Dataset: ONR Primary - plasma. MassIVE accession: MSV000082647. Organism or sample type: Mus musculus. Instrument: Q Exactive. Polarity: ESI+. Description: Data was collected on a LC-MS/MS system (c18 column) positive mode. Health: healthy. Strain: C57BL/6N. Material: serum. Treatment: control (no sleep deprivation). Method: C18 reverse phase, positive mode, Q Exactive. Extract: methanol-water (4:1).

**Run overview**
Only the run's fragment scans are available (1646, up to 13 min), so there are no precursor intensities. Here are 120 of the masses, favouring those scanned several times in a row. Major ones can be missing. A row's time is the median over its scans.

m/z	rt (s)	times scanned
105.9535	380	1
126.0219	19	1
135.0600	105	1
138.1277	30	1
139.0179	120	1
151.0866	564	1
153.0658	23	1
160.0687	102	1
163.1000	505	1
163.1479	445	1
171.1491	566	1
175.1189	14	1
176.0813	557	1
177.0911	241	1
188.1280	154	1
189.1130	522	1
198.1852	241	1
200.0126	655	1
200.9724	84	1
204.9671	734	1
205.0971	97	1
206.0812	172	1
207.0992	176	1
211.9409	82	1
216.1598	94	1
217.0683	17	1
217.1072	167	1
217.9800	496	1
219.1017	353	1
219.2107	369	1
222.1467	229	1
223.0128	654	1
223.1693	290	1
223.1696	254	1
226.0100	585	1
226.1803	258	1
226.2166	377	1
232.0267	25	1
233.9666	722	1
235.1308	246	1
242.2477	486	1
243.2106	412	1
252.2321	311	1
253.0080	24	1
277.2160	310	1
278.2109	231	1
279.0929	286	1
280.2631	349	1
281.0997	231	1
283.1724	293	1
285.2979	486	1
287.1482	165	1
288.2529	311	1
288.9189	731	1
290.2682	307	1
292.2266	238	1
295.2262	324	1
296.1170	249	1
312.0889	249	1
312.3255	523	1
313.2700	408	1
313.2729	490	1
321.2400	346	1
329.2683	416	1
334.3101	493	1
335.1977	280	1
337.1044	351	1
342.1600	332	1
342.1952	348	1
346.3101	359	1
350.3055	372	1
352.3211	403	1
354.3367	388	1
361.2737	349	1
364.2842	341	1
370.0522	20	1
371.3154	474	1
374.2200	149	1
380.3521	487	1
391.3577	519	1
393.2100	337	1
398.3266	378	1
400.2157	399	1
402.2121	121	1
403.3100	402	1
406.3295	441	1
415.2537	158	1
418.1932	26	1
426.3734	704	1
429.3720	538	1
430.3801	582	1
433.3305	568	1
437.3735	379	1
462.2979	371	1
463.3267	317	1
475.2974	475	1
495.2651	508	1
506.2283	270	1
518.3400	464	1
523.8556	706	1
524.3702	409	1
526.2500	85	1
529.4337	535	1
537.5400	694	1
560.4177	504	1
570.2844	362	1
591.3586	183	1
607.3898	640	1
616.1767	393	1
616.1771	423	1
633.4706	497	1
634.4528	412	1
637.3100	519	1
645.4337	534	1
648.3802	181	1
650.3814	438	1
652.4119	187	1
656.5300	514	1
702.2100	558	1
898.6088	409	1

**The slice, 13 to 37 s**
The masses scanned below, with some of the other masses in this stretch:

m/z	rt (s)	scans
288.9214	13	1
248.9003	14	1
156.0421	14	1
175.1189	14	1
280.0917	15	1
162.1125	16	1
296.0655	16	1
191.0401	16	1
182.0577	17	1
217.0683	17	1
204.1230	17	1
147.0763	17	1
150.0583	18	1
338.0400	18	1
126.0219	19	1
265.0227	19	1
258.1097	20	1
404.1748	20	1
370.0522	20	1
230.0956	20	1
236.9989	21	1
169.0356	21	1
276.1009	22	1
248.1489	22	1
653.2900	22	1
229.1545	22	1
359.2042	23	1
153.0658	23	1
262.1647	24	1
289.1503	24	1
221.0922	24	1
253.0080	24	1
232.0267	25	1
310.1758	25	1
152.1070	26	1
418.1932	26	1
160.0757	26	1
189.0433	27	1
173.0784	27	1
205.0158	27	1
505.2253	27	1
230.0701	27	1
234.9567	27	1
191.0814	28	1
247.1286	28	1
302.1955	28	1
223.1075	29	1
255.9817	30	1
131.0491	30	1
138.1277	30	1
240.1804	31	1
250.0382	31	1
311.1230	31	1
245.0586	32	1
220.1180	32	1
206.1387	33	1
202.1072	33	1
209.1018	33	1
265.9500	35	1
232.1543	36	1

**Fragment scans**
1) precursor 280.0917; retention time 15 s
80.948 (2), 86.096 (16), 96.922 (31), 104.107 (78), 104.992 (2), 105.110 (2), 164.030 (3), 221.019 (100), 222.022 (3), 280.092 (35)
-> Glycero-3-phosphocholine, C[N+](C)(C)CCOP(=O)([O-])OCC(O)CO; C8H20NO6P, [M+Na]+. No standard was run. Confidence 0.96.
Chance of each structure for C8H20NO6P [M+Na]+:
  Glycero-3-phosphocholine, C[N+](C)(C)CCOP(=O)([O-])OCC(O)CO 0.96
  other 0.04

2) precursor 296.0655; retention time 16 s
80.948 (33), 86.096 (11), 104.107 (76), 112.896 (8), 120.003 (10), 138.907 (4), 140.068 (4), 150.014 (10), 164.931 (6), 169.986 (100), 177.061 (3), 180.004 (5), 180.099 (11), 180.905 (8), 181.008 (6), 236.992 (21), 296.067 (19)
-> Elutes with scan 1, and together they fit one molecule, C8H20NO6P, as [M+Na]+ there and [M+K]+ here. The ion is then C8H20KNO6P+.

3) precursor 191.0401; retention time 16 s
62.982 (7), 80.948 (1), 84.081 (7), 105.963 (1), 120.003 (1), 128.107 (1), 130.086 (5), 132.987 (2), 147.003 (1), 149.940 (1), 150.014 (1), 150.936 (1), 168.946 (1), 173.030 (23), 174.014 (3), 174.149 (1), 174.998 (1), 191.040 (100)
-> Neutral losses: NH3 to 174.014, H2O to 173.030.

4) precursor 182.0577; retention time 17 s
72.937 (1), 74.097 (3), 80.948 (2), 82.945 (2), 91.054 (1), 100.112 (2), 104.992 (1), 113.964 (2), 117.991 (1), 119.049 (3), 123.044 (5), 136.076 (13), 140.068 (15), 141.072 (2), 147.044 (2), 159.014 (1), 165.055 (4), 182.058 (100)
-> Composition C10H9NNaO+; not identified further. This ion alone may not settle the call.

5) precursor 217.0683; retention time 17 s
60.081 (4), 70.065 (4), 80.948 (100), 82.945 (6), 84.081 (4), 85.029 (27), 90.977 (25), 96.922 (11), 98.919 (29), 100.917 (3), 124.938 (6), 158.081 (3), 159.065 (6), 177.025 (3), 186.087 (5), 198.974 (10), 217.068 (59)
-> Reads as inorganic or metal-containing ion. A better scan would help confirm this. Confidence 0.78.

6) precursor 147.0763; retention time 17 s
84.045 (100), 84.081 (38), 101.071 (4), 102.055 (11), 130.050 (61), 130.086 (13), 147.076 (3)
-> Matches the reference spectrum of Glutamine. Formula C5H10N2O3, ion [M+H]+, structure NC(=O)CCC(N)C(=O)O.

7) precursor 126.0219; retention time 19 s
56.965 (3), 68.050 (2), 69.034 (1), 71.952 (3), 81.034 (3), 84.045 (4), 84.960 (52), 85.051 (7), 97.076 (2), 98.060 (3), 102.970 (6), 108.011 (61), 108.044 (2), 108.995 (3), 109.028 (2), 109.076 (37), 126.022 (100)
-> Taurine, NCCS(=O)(=O)O; C2H7NO3S, [M+H]+. No standard was run.

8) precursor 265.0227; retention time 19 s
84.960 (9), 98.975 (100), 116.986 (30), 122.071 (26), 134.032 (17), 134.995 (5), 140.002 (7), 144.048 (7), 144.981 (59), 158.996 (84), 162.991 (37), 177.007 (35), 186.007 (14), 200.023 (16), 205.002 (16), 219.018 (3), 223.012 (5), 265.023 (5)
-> Probably not a sample metabolite as such: calcium adduct ion, CaC7H13O8+. Confidence 0.92.

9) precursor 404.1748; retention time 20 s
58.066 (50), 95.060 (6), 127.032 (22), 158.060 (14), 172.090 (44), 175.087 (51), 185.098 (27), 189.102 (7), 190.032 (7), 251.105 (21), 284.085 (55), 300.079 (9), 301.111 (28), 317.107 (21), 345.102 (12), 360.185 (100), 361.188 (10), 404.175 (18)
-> Tentative formulas, best first: C19H26N5O3S+ 0.38. Neutral losses: CO2 to 360.185, C3H9N to 345.102. Small ions: 95.060 C5H7N2+, 58.066 C3H8N+.

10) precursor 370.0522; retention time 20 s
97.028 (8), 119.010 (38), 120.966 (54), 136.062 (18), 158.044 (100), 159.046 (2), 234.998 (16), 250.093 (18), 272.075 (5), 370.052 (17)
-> C10H14N5O7P, seen as [M+Na]+. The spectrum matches adenosine 5'-monophosphate, Nc1ncnc2c1ncn2C1OC(COP(=O)(O)O)C(O)C1O (MSI level 2).

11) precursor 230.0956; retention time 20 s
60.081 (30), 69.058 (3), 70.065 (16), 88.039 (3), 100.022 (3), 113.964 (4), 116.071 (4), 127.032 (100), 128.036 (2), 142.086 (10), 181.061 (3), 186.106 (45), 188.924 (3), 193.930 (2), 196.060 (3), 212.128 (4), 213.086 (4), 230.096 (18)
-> Composition C9H16N3O2S+; not identified further. Confidence 1.00.

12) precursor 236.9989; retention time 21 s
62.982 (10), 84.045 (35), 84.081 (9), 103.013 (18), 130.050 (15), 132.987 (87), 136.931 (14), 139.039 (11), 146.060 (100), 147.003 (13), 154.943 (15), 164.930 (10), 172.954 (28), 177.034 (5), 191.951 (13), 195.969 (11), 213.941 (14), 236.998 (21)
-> Reads as inorganic or metal-containing ion. A better scan would help confirm this. Confidence 0.78.

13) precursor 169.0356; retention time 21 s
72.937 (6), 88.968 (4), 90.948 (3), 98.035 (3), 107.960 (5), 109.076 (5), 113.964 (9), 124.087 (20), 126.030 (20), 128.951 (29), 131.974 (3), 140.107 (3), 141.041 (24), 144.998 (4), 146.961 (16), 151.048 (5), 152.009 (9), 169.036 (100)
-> Composition C5H5N4O3+; not identified further.

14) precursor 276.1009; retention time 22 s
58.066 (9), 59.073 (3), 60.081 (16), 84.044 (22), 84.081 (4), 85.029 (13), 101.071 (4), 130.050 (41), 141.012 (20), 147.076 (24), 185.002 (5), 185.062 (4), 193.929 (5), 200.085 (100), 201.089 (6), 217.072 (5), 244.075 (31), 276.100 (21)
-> Tentative formulas, best first: C10H18N3O4S+ 0.68. The first would be C10H17N3O4S as [M+H]+. Neutral losses: CH4O to 244.075. Small ions: 147.076 C5H11N2O3+, 130.050 C5H8NO3+, 85.029 C4H5O2+, 84.044 C4H6NO+, 60.081 C3H10N+. Commonly read as 84.044 (glutamate or glutamine fragment), though other structures fit.

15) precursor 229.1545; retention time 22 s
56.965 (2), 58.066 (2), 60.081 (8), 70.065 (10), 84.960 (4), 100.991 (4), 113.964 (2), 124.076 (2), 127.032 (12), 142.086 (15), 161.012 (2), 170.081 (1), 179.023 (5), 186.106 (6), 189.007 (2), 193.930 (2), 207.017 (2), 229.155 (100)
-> Composition C11H21N2O3+; not identified further. A better scan would help confirm this.

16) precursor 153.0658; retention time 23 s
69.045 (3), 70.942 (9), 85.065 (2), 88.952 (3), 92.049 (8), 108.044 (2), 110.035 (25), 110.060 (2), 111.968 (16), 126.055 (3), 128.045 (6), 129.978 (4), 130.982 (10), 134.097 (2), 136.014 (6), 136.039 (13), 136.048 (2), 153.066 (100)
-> Likely formula C7H8N2O2 ([M+H]+, ion C7H9N2O2+).

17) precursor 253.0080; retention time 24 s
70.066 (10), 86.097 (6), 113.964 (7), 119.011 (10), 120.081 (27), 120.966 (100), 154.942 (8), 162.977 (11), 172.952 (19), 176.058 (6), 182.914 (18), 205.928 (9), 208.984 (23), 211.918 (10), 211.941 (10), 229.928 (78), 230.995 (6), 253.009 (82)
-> Neutral losses: C5H8O4 to 120.966.

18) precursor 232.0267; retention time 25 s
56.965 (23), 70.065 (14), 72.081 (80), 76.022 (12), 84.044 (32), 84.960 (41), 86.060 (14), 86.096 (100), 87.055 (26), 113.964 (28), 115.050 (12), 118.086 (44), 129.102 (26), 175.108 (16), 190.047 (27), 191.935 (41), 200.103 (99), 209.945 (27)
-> Small ions: 86.060 C4H8NO+, 84.044 C4H6NO+, 70.065 C4H8N+. Commonly read as 84.044 (glutamate or glutamine fragment), though other structures fit.

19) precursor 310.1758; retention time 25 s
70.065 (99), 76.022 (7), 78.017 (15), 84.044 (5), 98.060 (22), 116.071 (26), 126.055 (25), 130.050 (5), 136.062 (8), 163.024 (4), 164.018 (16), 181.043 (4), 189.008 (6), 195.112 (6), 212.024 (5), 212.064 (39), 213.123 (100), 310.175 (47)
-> [M+H]+ of C15H23N3O4; probably Pro-Pro-Pro, O=C(O)C1CCCN1C(=O)C1CCCN1C(=O)C1CCCN1 or a near isomer. Confidence 0.76.

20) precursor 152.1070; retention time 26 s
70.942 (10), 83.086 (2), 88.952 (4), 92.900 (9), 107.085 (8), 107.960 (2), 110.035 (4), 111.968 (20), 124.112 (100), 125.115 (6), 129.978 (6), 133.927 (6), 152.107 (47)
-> Likely formula C9H13NO ([M+H]+, ion C9H14NO+). Confidence 0.82.

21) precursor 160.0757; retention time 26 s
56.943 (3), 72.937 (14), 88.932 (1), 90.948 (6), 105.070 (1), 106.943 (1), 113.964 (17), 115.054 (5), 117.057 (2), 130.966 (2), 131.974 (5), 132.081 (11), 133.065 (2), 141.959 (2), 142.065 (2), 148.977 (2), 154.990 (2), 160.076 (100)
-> Composition C10H10NO+; not identified further. A better scan would help confirm this.

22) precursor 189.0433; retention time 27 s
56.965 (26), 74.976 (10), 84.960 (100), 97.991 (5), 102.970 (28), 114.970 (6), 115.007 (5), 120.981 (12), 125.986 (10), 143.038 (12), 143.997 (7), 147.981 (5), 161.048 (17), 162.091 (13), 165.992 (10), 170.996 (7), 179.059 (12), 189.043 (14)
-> Probably not a sample metabolite as such: calcium adduct ion, CaC7H12NONa+. Confidence 0.69.

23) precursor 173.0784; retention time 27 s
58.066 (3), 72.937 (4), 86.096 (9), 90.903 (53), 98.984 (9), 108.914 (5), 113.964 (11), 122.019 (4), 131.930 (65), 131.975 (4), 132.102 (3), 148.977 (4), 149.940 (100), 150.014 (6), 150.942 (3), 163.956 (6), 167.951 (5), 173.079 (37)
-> Ion formula probably C6H14NaO4+. The call may need more than this one scan. Much of the strong signal is not assigned to this ion.

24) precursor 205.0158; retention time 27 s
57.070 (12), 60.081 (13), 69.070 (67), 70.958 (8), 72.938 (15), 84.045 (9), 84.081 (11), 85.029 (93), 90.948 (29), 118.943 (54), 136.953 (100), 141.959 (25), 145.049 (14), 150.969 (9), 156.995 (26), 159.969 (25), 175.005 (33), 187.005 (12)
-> Probably not a sample metabolite as such: iron adduct ion, FeC6H13O4+. Confidence 0.96.

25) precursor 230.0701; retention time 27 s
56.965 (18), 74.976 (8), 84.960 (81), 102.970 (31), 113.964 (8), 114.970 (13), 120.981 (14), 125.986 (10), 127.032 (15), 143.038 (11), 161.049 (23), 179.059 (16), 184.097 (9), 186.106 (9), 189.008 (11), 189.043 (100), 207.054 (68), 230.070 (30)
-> Probably not a sample metabolite as such: calcium adduct ion, CaC8H16NO4+. Confidence 0.73.

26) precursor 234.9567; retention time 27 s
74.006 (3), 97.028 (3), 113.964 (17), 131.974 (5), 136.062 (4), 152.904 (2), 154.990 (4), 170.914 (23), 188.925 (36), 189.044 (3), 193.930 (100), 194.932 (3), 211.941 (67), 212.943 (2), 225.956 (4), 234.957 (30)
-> Reads as inorganic or metal-containing ion. Confidence 0.80.

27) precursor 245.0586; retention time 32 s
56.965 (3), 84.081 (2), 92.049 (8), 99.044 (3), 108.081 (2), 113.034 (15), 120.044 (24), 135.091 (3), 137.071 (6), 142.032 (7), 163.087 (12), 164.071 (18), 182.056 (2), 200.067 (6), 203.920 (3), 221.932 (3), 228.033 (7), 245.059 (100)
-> Likely formula C9H12N2O4S ([M+H]+, ion C9H13N2O4S+). Confidence 0.91.

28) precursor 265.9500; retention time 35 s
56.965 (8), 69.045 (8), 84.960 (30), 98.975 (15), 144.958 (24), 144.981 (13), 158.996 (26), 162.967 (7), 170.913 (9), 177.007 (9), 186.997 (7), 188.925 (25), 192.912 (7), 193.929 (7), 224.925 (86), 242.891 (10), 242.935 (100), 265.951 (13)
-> Reads as inorganic or metal-containing ion. Confidence 0.65.

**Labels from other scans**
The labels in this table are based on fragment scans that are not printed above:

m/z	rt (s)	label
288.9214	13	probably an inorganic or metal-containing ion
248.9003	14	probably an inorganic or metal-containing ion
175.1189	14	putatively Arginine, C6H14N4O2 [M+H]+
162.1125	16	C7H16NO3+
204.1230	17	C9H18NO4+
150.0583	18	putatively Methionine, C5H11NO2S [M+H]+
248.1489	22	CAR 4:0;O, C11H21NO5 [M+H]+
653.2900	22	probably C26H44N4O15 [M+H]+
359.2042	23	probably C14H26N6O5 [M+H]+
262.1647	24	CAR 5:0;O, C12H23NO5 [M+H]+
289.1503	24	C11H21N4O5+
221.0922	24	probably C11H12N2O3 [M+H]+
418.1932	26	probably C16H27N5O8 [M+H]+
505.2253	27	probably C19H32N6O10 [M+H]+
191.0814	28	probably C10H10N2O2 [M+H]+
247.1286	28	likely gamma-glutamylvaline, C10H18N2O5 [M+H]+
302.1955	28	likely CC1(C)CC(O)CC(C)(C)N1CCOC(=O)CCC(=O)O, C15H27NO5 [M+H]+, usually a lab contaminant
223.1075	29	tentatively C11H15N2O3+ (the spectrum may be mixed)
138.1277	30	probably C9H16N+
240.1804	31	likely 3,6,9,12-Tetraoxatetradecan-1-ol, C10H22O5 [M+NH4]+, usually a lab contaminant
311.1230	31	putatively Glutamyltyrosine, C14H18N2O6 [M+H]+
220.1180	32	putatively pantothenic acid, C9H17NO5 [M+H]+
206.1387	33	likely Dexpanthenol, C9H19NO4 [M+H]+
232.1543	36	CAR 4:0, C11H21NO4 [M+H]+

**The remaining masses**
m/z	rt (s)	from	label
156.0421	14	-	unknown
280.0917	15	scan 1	Glycero-3-phosphocholine, C8H20NO6P [M+Na]+
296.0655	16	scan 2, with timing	probably [M+K]+ of the molecule that gives 280.0917 (Glycero-3-phosphocholine)
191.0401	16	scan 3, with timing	probably [M+2Na-H]+ of the molecule that gives 147.0763 (putatively Glutamine)
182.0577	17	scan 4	probably C10H9NNaO+
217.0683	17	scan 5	probably an inorganic or metal-containing ion
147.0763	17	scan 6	putatively Glutamine, C5H10N2O3 [M+H]+
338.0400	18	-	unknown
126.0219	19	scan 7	likely Taurine, C2H7NO3S [M+H]+
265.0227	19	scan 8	probably a calcium adduct ion
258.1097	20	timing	probably [M+H]+ of the molecule that gives 280.0917 (Glycero-3-phosphocholine)
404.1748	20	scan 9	unknown
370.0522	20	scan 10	putatively adenosine 5'-monophosphate, C10H14N5O7P [M+Na]+
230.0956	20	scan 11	C9H16N3O2S+
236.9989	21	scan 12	probably an inorganic or metal-containing ion
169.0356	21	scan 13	probably C5H5N4O3+
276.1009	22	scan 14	unknown
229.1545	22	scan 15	probably C11H21N2O3+
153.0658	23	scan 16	probably C7H8N2O2 [M+H]+
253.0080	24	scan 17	unknown
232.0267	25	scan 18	unknown
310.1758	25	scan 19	likely Pro-Pro-Pro or an isomer, C15H23N3O4 [M+H]+
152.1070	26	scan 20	probably C9H13NO [M+H]+
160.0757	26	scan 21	probably C10H10NO+
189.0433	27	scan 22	probably a calcium adduct ion
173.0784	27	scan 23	tentatively C6H14NaO4+ (the spectrum may be mixed)
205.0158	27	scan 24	probably an iron adduct ion
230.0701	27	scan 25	probably a calcium adduct ion
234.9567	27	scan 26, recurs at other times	probably an inorganic or metal-containing ion (perhaps background, or a peak's tail)
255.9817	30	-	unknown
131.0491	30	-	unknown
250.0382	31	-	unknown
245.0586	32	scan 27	probably C9H12N2O4S [M+H]+
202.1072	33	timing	probably [M+H-H2O]+ of the molecule that gives 220.1180 (putatively pantothenic acid)
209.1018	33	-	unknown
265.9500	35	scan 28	probably an inorganic or metal-containing ion

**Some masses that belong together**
- At 15 s, 3 masses probably come from one molecule, Glycero-3-phosphocholine (C8H20NO6P): 280.0917 [M+Na]+, 258.1097 [M+H]+ and 296.0655 [M+K]+.
- At 17 s, 2 masses probably come from one molecule, putatively Glutamine (C5H10N2O3): 147.0763 [M+H]+ and 191.0401 [M+2Na-H]+.
- At 32 s, 2 masses probably come from one molecule, putatively pantothenic acid (C9H17NO5): 220.1180 [M+H]+ and 202.1072 [M+H-H2O]+.